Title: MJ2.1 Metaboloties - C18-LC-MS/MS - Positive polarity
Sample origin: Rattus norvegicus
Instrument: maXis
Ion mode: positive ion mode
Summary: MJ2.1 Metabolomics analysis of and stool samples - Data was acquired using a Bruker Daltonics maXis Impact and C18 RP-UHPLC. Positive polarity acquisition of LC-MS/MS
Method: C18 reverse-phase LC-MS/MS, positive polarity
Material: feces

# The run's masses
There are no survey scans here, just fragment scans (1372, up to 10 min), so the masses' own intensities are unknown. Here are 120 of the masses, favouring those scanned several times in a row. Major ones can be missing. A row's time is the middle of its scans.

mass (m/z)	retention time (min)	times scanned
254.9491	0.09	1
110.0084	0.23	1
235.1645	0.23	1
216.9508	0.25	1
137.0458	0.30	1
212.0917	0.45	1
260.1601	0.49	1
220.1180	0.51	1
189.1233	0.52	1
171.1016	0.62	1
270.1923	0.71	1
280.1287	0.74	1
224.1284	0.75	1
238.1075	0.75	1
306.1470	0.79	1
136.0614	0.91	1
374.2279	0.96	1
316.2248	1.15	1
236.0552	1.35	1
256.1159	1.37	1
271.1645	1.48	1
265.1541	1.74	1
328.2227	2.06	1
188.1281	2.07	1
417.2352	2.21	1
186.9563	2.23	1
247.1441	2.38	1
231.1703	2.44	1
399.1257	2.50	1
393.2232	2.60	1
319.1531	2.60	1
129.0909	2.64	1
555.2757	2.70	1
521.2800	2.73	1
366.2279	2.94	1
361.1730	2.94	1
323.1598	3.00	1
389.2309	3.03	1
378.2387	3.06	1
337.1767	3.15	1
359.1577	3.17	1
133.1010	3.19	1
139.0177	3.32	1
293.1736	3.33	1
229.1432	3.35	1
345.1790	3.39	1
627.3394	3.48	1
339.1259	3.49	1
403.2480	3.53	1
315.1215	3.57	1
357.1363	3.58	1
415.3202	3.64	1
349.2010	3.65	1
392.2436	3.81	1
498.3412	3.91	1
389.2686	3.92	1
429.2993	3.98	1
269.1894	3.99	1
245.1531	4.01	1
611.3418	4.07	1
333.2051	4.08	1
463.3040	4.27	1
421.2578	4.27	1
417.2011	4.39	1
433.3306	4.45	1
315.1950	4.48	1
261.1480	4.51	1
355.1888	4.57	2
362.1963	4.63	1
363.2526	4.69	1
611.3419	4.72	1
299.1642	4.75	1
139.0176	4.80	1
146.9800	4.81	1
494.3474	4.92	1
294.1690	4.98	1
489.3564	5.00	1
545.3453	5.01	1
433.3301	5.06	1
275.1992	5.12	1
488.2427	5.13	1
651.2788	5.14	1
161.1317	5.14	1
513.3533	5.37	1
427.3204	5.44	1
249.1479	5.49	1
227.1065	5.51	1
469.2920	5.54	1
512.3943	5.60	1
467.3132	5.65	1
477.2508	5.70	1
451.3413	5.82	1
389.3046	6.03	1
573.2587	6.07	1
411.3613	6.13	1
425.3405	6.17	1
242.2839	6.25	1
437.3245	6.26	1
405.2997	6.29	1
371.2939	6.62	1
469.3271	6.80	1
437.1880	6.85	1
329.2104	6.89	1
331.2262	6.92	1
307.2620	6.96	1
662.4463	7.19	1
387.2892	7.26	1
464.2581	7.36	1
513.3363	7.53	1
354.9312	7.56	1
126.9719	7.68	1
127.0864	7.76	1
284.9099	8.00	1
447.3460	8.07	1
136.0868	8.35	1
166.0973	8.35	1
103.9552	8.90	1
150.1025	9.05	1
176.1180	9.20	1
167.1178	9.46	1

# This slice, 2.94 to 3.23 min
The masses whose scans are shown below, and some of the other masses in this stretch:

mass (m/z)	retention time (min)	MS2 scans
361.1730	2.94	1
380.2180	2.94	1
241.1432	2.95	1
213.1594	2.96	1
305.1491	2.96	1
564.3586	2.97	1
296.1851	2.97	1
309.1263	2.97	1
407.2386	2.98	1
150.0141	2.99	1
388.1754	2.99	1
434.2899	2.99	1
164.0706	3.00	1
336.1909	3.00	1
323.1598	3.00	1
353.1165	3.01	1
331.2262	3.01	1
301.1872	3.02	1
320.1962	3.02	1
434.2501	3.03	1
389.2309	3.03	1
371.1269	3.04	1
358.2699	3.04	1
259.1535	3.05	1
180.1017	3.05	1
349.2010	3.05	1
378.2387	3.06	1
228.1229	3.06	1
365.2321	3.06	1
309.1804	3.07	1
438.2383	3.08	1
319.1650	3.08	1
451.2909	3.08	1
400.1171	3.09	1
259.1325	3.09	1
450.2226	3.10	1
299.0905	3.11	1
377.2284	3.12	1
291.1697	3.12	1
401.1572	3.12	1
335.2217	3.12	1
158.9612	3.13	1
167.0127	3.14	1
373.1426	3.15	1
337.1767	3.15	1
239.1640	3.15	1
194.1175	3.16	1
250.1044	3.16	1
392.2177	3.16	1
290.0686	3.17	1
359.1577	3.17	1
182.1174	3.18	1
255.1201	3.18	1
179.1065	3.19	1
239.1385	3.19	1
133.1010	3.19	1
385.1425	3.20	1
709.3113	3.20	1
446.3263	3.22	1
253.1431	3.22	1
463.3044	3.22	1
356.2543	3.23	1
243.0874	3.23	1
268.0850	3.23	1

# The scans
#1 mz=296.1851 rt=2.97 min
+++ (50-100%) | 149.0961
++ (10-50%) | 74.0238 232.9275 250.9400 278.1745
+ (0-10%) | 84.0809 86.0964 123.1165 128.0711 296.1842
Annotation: C16H26NO4+; most likely C16H25NO4 as [M+H]+. No structure assigned.
Annotated peaks: 74.0238 = C2H4NO2+ | 84.0809 = C5H10N+ | 86.0964 = C5H12N+ | 123.1165 = C9H15+ | 128.0711 = C6H10NO2+ | 149.0961 = C10H13O+ | 278.1745 = C16H24NO3+ loss of H2O | 296.1842 = C16H26NO4+ precursor

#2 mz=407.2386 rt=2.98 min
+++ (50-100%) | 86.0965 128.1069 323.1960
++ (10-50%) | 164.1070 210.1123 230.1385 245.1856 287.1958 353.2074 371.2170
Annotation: C18H35N2O8+; most likely C18H34N2O8 as [M+H]+. No structure assigned.
Annotated peaks: 86.0965 = C5H12N+ | 128.1069 = C7H14NO+ | 164.1070 = C10H14NO+ | 210.1123 = C11H16NO3+ | 230.1385 = C11H20NO4+ | 245.1856 = C12H25N2O3+ | 287.1958 = C14H27N2O4+ | 323.1960 = C17H27N2O4+ | 353.2074 = C18H29N2O5+ loss of 3 H2O | 371.2170 = C18H31N2O6+ loss of 2 H2O

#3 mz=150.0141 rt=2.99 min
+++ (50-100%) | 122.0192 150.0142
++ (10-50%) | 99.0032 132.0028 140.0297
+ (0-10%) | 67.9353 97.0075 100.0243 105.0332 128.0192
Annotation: Neutral losses: H2O to 132.0028, CO to 122.0192.

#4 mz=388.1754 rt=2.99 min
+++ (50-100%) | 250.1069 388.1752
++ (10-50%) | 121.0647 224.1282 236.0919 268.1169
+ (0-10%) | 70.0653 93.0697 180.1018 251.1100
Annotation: The ion is C21H26NO6+.
Annotated peaks: 70.0653 = C4H8N+ | 93.0697 = C7H9+ | 121.0647 = C8H9O+ | 180.1018 = C10H14NO2+ | 224.1282 = C12H18NO3+ | 236.0919 = C12H14NO4+ | 250.1069 = C13H16NO4+ | 268.1169 = C13H18NO5+ | 388.1752 = C21H26NO6+ precursor

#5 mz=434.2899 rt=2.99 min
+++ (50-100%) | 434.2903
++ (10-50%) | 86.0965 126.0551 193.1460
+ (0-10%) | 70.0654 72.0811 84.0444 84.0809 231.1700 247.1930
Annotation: Precursor ion composition C25H40NO5+; no structure assigned.
Annotated peaks: 70.0654 = C4H8N+ | 72.0811 = C4H10N+ | 84.0444 = C4H6NO+ | 84.0809 = C5H10N+ | 86.0965 = C5H12N+ | 126.0551 = C6H8NO2+ | 193.1460 = C12H19NO+• | 247.1930 = C16H25NO+• | 434.2903 = C25H40NO5+ precursor

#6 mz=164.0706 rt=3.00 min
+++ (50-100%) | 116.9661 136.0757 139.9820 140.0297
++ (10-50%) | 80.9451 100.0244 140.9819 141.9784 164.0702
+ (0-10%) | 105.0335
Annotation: Tentative composition C9H10NO2+. Another ion of the same compound would help confirm this. Some main peaks are unassigned, so the spectrum may be mixed.

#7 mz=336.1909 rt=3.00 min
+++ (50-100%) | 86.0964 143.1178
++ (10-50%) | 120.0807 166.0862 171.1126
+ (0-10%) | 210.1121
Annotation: C17H26N3O4+; most likely C17H25N3O4 as [M+H]+. No structure assigned.
Chance of each structure for C17H25N3O4 [M+H]+: Gly-Leu-Phe, CC(C)CC(NC(=O)CN)C(=O)NC(Cc1ccccc1)C(=O)O (20%) | Leu-Gly-Phe, CC(C)CC(N)C(=O)NCC(=O)NC(Cc1ccccc1)C(=O)O (5%) | Val-Ala-Phe, CC(NC(=O)C(N)C(C)C)C(=O)NC(Cc1ccccc1)C(=O)O (4%) | other (71%)
Annotated peaks: 86.0964 = C5H12N+ | 120.0807 = C8H10N+ | 143.1178 = C7H15N2O+ | 166.0862 = C9H12NO2+ | 171.1126 = C8H15N2O2+ | 210.1121 = C11H16NO3+

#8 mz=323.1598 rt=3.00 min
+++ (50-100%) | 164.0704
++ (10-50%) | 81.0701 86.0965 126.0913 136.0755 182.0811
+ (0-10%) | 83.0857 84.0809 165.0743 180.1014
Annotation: The ion is C16H23N2O5+. Another ion of the same compound would help confirm this.
Annotated peaks: 81.0701 = C6H9+ | 83.0857 = C6H11+ | 84.0809 = C5H10N+ | 86.0965 = C5H12N+ | 126.0913 = C7H12NO+ | 136.0755 = C8H10NO+ | 164.0704 = C9H10NO2+ | 180.1014 = C10H14NO2+ | 182.0811 = C9H12NO3+

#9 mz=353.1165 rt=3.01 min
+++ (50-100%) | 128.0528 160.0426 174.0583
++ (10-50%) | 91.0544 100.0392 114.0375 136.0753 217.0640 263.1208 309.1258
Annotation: Tentatively Benzylpenicilloic acid, CC1(C)SC(C(NC(=O)Cc2ccccc2)C(=O)O)NC1C(=O)O (C16H20N2O5S, [M+H]+).
Chance of each structure for C16H20N2O5S [M+H]+: Benzylpenicilloic acid, CC1(C)SC(C(NC(=O)Cc2ccccc2)C(=O)O)NC1C(=O)O (69%) | CC1(C)C(C(=O)O)N2C(=O)C(NC(=O)Cc3ccccc3)C2[SH]1O (7%) | other (24%)
Annotated peaks: 91.0544 = C7H7+ | 100.0392 = C4H6NO2+ | 114.0375 = C5H8NS+ | 128.0528 = C6H10NS+ | 136.0753 = C8H10NO+ | 160.0426 = C6H10NO2S+ | 174.0583 = C7H12NO2S+ | 217.0640 = C8H13N2O3S+ | 263.1208 = C14H19N2OS+ loss of C2H2O4 | 309.1258 = C15H21N2O3S+ loss of CO2

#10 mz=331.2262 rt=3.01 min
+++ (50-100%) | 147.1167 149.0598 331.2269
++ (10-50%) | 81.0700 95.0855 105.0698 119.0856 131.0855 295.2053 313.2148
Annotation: Neutral losses: H2O to 313.2148, 2 H2O to 295.2053. Low-mass fragments fit 147.1167 C11H15+, 131.0855 C10H11+, 119.0856 C9H11+, 105.0698 C8H9+, 95.0855 C7H11+, 81.0700 C6H9+.

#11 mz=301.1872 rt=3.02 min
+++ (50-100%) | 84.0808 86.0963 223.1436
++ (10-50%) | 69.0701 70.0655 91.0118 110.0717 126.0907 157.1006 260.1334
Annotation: Low-mass fragments fit 86.0963 C5H12N+, 84.0808 C5H10N+, 70.0655 C4H8N+, 69.0701 C5H9+. Possible markers: 86.0963 (leucine or isoleucine immonium), 84.0808 (lysine or pipecolate immonium), 70.0655 (proline immonium). Candidate ion formulas, none certain: C13H25N4O4+, score 0.33.

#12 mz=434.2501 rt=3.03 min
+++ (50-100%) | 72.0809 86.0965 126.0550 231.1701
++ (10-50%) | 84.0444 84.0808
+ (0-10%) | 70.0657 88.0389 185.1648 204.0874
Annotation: C19H36N3O8+; most likely C19H35N3O8 as [M+H]+. No structure assigned.
Annotated peaks: 70.0657 = C4H8N+ | 72.0809 = C4H10N+ | 84.0444 = C4H6NO+ | 84.0808 = C5H10N+ | 86.0965 = C5H12N+ | 88.0389 = C3H6NO2+ | 126.0550 = C6H8NO2+ | 185.1648 = C10H21N2O+ | 204.0874 = C8H14NO5+ | 231.1701 = C11H23N2O3+

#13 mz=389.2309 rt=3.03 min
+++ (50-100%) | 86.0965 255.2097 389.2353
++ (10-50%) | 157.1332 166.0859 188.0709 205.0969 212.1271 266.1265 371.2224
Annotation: Low-mass fragments fit 157.1332 C8H17N2O+, 86.0965 C5H12N+. Possible markers: 86.0965 (leucine or isoleucine immonium).

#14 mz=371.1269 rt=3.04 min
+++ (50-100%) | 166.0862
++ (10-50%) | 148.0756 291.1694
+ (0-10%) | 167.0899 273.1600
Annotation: Tentative composition C16H23N2O6S+. Another ion of the same compound would help confirm this.
Annotated peaks: 148.0756 = C9H10NO+ | 166.0862 = C9H12NO2+ | 273.1600 = C16H21N2O2+ loss of H2O4S | 291.1694 = C16H23N2O3+ loss of SO3

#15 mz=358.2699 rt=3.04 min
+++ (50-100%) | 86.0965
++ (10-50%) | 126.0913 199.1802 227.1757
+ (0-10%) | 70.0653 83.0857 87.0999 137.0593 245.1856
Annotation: C18H36N3O4+; most likely C18H35N3O4 as [M+H]+. No structure assigned.
Chance of each structure for C18H35N3O4 [M+H]+: Leu-leu-leu, CC(C)CC(N)C(=O)NC(CC(C)C)C(=O)NC(CC(C)C)C(=O)O (15%) | Ile-Ile-Ile, CCC(C)C(N)C(=O)NC(C(=O)NC(C(=O)O)C(C)CC)C(C)CC (4%) | other (81%)
Annotated peaks: 70.0653 = C4H8N+ | 83.0857 = C6H11+ | 86.0965 = C5H12N+ | 126.0913 = C7H12NO+ | 137.0593 = C8H9O2+ | 199.1802 = C11H23N2O+ | 227.1757 = C12H23N2O2+ | 245.1856 = C12H25N2O3+

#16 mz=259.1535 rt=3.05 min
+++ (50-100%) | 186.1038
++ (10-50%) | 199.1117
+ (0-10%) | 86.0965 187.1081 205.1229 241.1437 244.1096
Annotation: C13H23O5+; most likely C13H22O5 as [M+H]+. No structure assigned. A better scan would help confirm this.
Chance of each structure for C13H22O5 [M+H]+: O=C(O)CCCCCCCCC(=O)CCC(=O)O (in silico) (10%) | 7-oxotridecanedioic acid, O=C(O)CCCCCC(=O)CCCCCC(=O)O (3%) | other (87%)
Annotated peaks: 186.1038 = C13H14O+• | 205.1229 = C13H17O2+ loss of 3 H2O | 241.1437 = C13H21O4+ loss of H2O

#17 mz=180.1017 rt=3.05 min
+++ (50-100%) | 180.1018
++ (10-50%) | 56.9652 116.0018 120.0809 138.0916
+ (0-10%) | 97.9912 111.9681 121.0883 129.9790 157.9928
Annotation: The ion is C10H14NO2+.

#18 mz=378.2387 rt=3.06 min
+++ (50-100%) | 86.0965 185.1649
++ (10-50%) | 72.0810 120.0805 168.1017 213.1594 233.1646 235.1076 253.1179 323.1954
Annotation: Tentatively Ile-Val-Phe, CCC(C)C(N)C(=O)NC(C(=O)NC(Cc1ccccc1)C(=O)O)C(C)C or a related isomer (C20H31N3O4, [M+H]+). Likely class: Polypeptides.
Chance of each structure for C20H31N3O4 [M+H]+: Ile-Val-Phe, CCC(C)C(N)C(=O)NC(C(=O)NC(Cc1ccccc1)C(=O)O)C(C)C (44%) | Leu-Val-Phe, CC(C)CC(N)C(=O)NC(C(=O)NC(Cc1ccccc1)C(=O)O)C(C)C (4%) | Val-Ile-Phe, CCC(C)C(NC(=O)C(N)C(C)C)C(=O)NC(Cc1ccccc1)C(=O)O (3%) | other (49%)
Annotated peaks: 72.0810 = C4H10N+ | 86.0965 = C5H12N+ | 120.0805 = C8H10N+ | 168.1017 = C9H14NO2+ | 185.1649 = C10H21N2O+ | 213.1594 = C11H21N2O2+ | 233.1646 = C14H21N2O+ | 235.1076 = C12H15N2O3+ | 253.1179 = C12H17N2O4+ | 323.1954 = C17H27N2O4+ loss of C3H5N

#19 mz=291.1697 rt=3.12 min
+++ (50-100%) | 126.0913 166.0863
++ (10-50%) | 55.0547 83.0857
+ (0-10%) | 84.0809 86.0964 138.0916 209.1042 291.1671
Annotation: C16H23N2O3+; most likely C16H22N2O3 as [M+H]+. No structure assigned. A better scan would help confirm this.
Annotated peaks: 55.0547 = C4H7+ | 83.0857 = C6H11+ | 84.0809 = C5H10N+ | 86.0964 = C5H12N+ | 126.0913 = C7H12NO+ | 166.0863 = C9H12NO2+ | 291.1671 = C16H23N2O3+ precursor

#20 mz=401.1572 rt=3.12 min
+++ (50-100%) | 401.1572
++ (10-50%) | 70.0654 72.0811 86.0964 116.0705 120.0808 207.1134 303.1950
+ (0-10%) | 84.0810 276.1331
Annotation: Low-mass fragments fit 120.0808 C8H10N+, 116.0705 C5H10NO2+, 86.0964 C5H12N+, 84.0810 C5H10N+, 72.0811 C4H10N+, 70.0654 C4H8N+. Possible markers: 120.0808 (phenylalanine immonium), 86.0964 (leucine or isoleucine immonium), 84.0810 (lysine or pipecolate immonium).

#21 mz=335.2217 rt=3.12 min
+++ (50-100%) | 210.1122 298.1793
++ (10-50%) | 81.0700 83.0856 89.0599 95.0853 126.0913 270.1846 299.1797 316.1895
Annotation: Tentative composition C20H31O4+. Some main peaks are unassigned, so the spectrum may be mixed.

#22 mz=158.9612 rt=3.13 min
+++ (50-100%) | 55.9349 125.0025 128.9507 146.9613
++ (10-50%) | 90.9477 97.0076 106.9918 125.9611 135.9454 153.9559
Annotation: Reads as inorganic or metal-containing ion.

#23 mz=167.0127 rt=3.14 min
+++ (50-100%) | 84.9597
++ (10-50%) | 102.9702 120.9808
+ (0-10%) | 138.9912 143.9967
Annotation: Reads as inorganic or metal-containing ion.

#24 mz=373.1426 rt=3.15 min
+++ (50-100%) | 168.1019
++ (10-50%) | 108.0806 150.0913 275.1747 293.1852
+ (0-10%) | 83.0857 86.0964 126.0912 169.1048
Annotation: Neutral losses: SO3 to 293.1852. Candidate ion formulas, none certain: C16H25N2O6S+, score 0.66. If right, neutral C16H24N2O6S, [M+H]+. If C16H25N2O6S+: fragment formulas: 293.1852 C16H25N2O3+, 275.1747 C16H23N2O2+, 168.1019 C9H14NO2+, 150.0913 C9H12NO+, 126.0912 C7H12NO+, 108.0806 C7H10N+, 86.0964 C5H12N+, 83.0857 C6H11+.

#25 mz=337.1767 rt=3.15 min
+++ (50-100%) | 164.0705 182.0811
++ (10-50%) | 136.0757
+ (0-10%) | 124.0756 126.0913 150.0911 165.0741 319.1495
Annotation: Tentative composition C17H25N2O5+. A better scan would help confirm this.
Annotated peaks: 124.0756 = C7H10NO+ | 136.0757 = C8H10NO+ | 150.0911 = C9H12NO+ | 164.0705 = C9H10NO2+ | 182.0811 = C9H12NO3+

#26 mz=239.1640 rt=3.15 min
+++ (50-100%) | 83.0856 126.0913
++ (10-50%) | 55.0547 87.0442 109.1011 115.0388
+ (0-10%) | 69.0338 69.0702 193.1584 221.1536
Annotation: The ion is C14H23O3+.
Annotated peaks: 55.0547 = C4H7+ | 69.0338 = C4H5O+ | 69.0702 = C5H9+ | 83.0856 = C6H11+ | 87.0442 = C4H7O2+ | 109.1011 = C8H13+ | 115.0388 = C5H7O3+ | 193.1584 = C13H21O+ loss of CH2O2 | 221.1536 = C14H21O2+ loss of H2O

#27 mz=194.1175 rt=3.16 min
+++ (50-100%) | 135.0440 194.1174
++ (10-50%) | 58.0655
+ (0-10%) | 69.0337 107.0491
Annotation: Tentatively (4-carboxyphenyl)methyl-trimethylazanium, C[N+](C)(C)Cc1ccc(C(=O)O)cc1 (C11H16NO2, [M]+).
Chance of each structure for C11H16NO2 [M]+: (4-carboxyphenyl)methyl-trimethylazanium, C[N+](C)(C)Cc1ccc(C(=O)O)cc1 (57%) | (3-carboxyphenyl)methyl-trimethylazanium, C[N+](C)(C)Cc1cccc(C(=O)O)c1 (6%) | other (37%)
Annotated peaks: 58.0655 = C3H8N+ | 69.0337 = C4H5O+ | 107.0491 = C7H7O+ loss of C4H9NO | 135.0440 = C8H7O2+ loss of C3H9N | 194.1174 = C11H16NO2+ precursor

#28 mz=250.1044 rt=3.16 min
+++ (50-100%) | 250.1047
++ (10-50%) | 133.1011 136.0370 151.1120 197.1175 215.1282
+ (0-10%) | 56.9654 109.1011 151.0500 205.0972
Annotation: Tentative composition C11H17NNaO4+. A better scan would help confirm this.
Annotated peaks: 109.1011 = C8H13+ | 133.1011 = C10H13+ | 136.0370 = C5H7NNaO2+ | 151.1120 = C10H15O+ loss of CH2NNaO3 | 197.1175 = C11H17O3+ loss of NNaO | 250.1047 = C11H17NNaO4+ precursor

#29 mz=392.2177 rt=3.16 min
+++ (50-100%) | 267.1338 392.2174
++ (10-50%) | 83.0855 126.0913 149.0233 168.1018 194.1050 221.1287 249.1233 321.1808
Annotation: Tentative composition C20H30N3O5+.
Annotated peaks: 83.0855 = C6H11+ | 126.0913 = C7H12NO+ | 149.0233 = C8H5O3+ | 168.1018 = C9H14NO2+ | 194.1050 = C10H14N2O2+• | 221.1287 = C12H17N2O2+ | 249.1233 = C13H17N2O3+ | 267.1338 = C13H19N2O4+ | 321.1808 = C17H25N2O4+ loss of C3H5NO | 392.2174 = C20H30N3O5+ precursor

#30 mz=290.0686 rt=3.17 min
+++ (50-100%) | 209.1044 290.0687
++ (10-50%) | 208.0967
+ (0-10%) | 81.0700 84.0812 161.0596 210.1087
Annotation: Candidate ion formulas, none certain: C11H16NO6S+, score 0.64. If right, neutral C11H15NO6S, [M+H]+. If C11H16NO6S+: fragment formulas: 208.0967 C11H14NO3+, 81.0700 C6H9+.

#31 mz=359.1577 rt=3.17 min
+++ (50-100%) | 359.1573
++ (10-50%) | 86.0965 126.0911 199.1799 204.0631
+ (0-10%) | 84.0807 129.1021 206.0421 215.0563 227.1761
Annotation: Tentative composition C17H24N2NaO5+.
Annotated peaks: 84.0807 = C5H10N+ | 86.0965 = C5H12N+ | 126.0911 = C7H12NO+ | 129.1021 = C6H13N2O+ | 204.0631 = C9H11NNaO3+ | 206.0421 = C8H9NNaO4+ | 359.1573 = C17H24N2NaO5+ precursor

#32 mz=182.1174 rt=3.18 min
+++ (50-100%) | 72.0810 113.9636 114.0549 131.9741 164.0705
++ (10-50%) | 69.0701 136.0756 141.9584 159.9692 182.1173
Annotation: The ion is C10H16NO2+. Possibly formed in the source. Some main peaks are unassigned, so the spectrum may be mixed.

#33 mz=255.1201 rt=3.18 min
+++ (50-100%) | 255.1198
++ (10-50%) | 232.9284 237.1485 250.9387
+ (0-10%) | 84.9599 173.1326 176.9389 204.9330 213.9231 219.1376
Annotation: Reads as inorganic or metal-containing ion. A better scan would help confirm this.

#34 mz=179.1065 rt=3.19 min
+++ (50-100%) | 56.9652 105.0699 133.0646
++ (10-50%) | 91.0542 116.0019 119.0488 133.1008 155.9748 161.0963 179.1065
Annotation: C11H15O2+; most likely C11H14O2 as [M+H]+. No structure assigned.
Annotated peaks: 91.0542 = C7H7+ loss of C4H8O2 | 105.0699 = C8H9+ loss of C3H6O2 | 119.0488 = C8H7O+ loss of C3H8O | 133.0646 = C9H9O+ loss of C2H6O | 133.1008 = C10H13+ loss of CH2O2 | 161.0963 = C11H13O+ loss of H2O | 179.1065 = C11H15O2+ precursor

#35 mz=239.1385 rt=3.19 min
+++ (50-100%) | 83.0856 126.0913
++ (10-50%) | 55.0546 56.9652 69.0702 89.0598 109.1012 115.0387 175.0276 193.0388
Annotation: Tentative composition C12H19N2O3+.
Annotated peaks: 55.0546 = C4H7+ | 69.0702 = C5H9+ | 83.0856 = C6H11+ | 109.1012 = C8H13+ | 115.0387 = C5H7O3+ | 126.0913 = C7H12NO+

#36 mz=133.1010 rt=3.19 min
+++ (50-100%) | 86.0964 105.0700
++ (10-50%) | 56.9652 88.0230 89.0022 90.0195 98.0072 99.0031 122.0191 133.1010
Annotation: Neutral losses: C2H4 to 105.0700. Low-mass fragments fit 105.0700 C8H9+.

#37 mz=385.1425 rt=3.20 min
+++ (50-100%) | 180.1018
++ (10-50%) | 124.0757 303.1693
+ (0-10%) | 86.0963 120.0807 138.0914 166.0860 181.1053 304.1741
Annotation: Candidate ion formulas, none certain: C17H25N2O6S+, score 0.53. If right, neutral C17H24N2O6S, [M+H]+. If C17H25N2O6S+: fragments: 303.1693 C17H23N2O3+, 180.1018 C10H14NO2+, 166.0860 C9H12NO2+, 124.0757 C7H10NO+, 120.0807 C8H10N+.

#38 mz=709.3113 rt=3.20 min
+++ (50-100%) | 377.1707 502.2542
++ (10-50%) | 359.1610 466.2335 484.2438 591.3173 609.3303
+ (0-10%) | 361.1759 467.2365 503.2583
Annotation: Candidate ion formulas, none certain: C41H45N2O9+, score 0.10.

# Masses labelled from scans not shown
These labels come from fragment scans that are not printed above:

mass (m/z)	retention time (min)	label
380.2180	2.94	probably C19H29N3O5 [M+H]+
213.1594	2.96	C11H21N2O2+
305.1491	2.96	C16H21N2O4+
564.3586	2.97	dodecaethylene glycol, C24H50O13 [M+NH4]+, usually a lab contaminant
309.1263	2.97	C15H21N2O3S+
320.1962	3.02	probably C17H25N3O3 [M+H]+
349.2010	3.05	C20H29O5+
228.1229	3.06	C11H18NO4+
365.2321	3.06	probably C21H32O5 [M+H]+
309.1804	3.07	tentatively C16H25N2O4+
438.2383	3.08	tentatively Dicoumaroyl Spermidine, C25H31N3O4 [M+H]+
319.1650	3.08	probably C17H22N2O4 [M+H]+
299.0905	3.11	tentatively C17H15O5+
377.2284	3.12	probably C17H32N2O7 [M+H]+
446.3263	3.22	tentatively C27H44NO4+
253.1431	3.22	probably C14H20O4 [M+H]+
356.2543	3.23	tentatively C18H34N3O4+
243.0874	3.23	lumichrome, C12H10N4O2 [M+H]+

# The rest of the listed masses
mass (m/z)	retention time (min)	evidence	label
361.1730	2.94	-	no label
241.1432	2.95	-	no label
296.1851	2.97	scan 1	probably C16H25NO4 [M+H]+
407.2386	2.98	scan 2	probably C18H34N2O8 [M+H]+
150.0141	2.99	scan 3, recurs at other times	no label (perhaps background, or a peak's tail)
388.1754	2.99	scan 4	C21H26NO6+
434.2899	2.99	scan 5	C25H40NO5+
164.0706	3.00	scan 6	tentatively C9H10NO2+ (the spectrum may be mixed)
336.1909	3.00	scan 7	probably C17H25N3O4 [M+H]+
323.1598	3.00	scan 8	probably C16H23N2O5+
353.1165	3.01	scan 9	tentatively Benzylpenicilloic acid, C16H20N2O5S [M+H]+
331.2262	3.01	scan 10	no label
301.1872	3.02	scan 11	no label
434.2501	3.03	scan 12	probably C19H35N3O8 [M+H]+
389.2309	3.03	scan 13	no label
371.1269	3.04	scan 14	tentatively C16H23N2O6S+
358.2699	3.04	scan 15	probably C18H35N3O4 [M+H]+
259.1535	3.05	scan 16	probably C13H22O5 [M+H]+
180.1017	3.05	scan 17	probably C10H14NO2+
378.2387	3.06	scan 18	tentatively Ile-Val-Phe or an isomer, C20H31N3O4 [M+H]+
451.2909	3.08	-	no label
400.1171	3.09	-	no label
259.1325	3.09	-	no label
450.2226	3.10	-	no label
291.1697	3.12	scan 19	probably C16H22N2O3 [M+H]+
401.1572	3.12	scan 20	no label
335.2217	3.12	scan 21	tentatively C20H31O4+ (the spectrum may be mixed)
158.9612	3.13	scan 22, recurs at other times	probably an inorganic or metal-containing ion (perhaps background, or a peak's tail)
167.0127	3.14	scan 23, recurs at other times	probably an inorganic or metal-containing ion (perhaps background, or a peak's tail)
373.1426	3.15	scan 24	no label
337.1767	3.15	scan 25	tentatively C17H25N2O5+
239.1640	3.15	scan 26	C14H23O3+
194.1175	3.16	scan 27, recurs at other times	tentatively (4-carboxyphenyl)methyl-trimethylazanium, C11H16NO2 [M]+, usually a lab contaminant (perhaps background, or a peak's tail)
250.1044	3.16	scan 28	tentatively C11H17NNaO4+
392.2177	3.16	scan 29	tentatively C20H30N3O5+
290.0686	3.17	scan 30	no label
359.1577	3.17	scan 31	tentatively C17H24N2NaO5+
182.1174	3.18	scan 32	probably C10H16NO2+ (the spectrum may be mixed)
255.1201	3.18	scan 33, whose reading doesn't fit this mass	no label
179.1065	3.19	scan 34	probably C11H14O2 [M+H]+
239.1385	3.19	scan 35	tentatively C12H19N2O3+
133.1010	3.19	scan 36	no label
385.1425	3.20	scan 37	no label
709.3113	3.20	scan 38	no label
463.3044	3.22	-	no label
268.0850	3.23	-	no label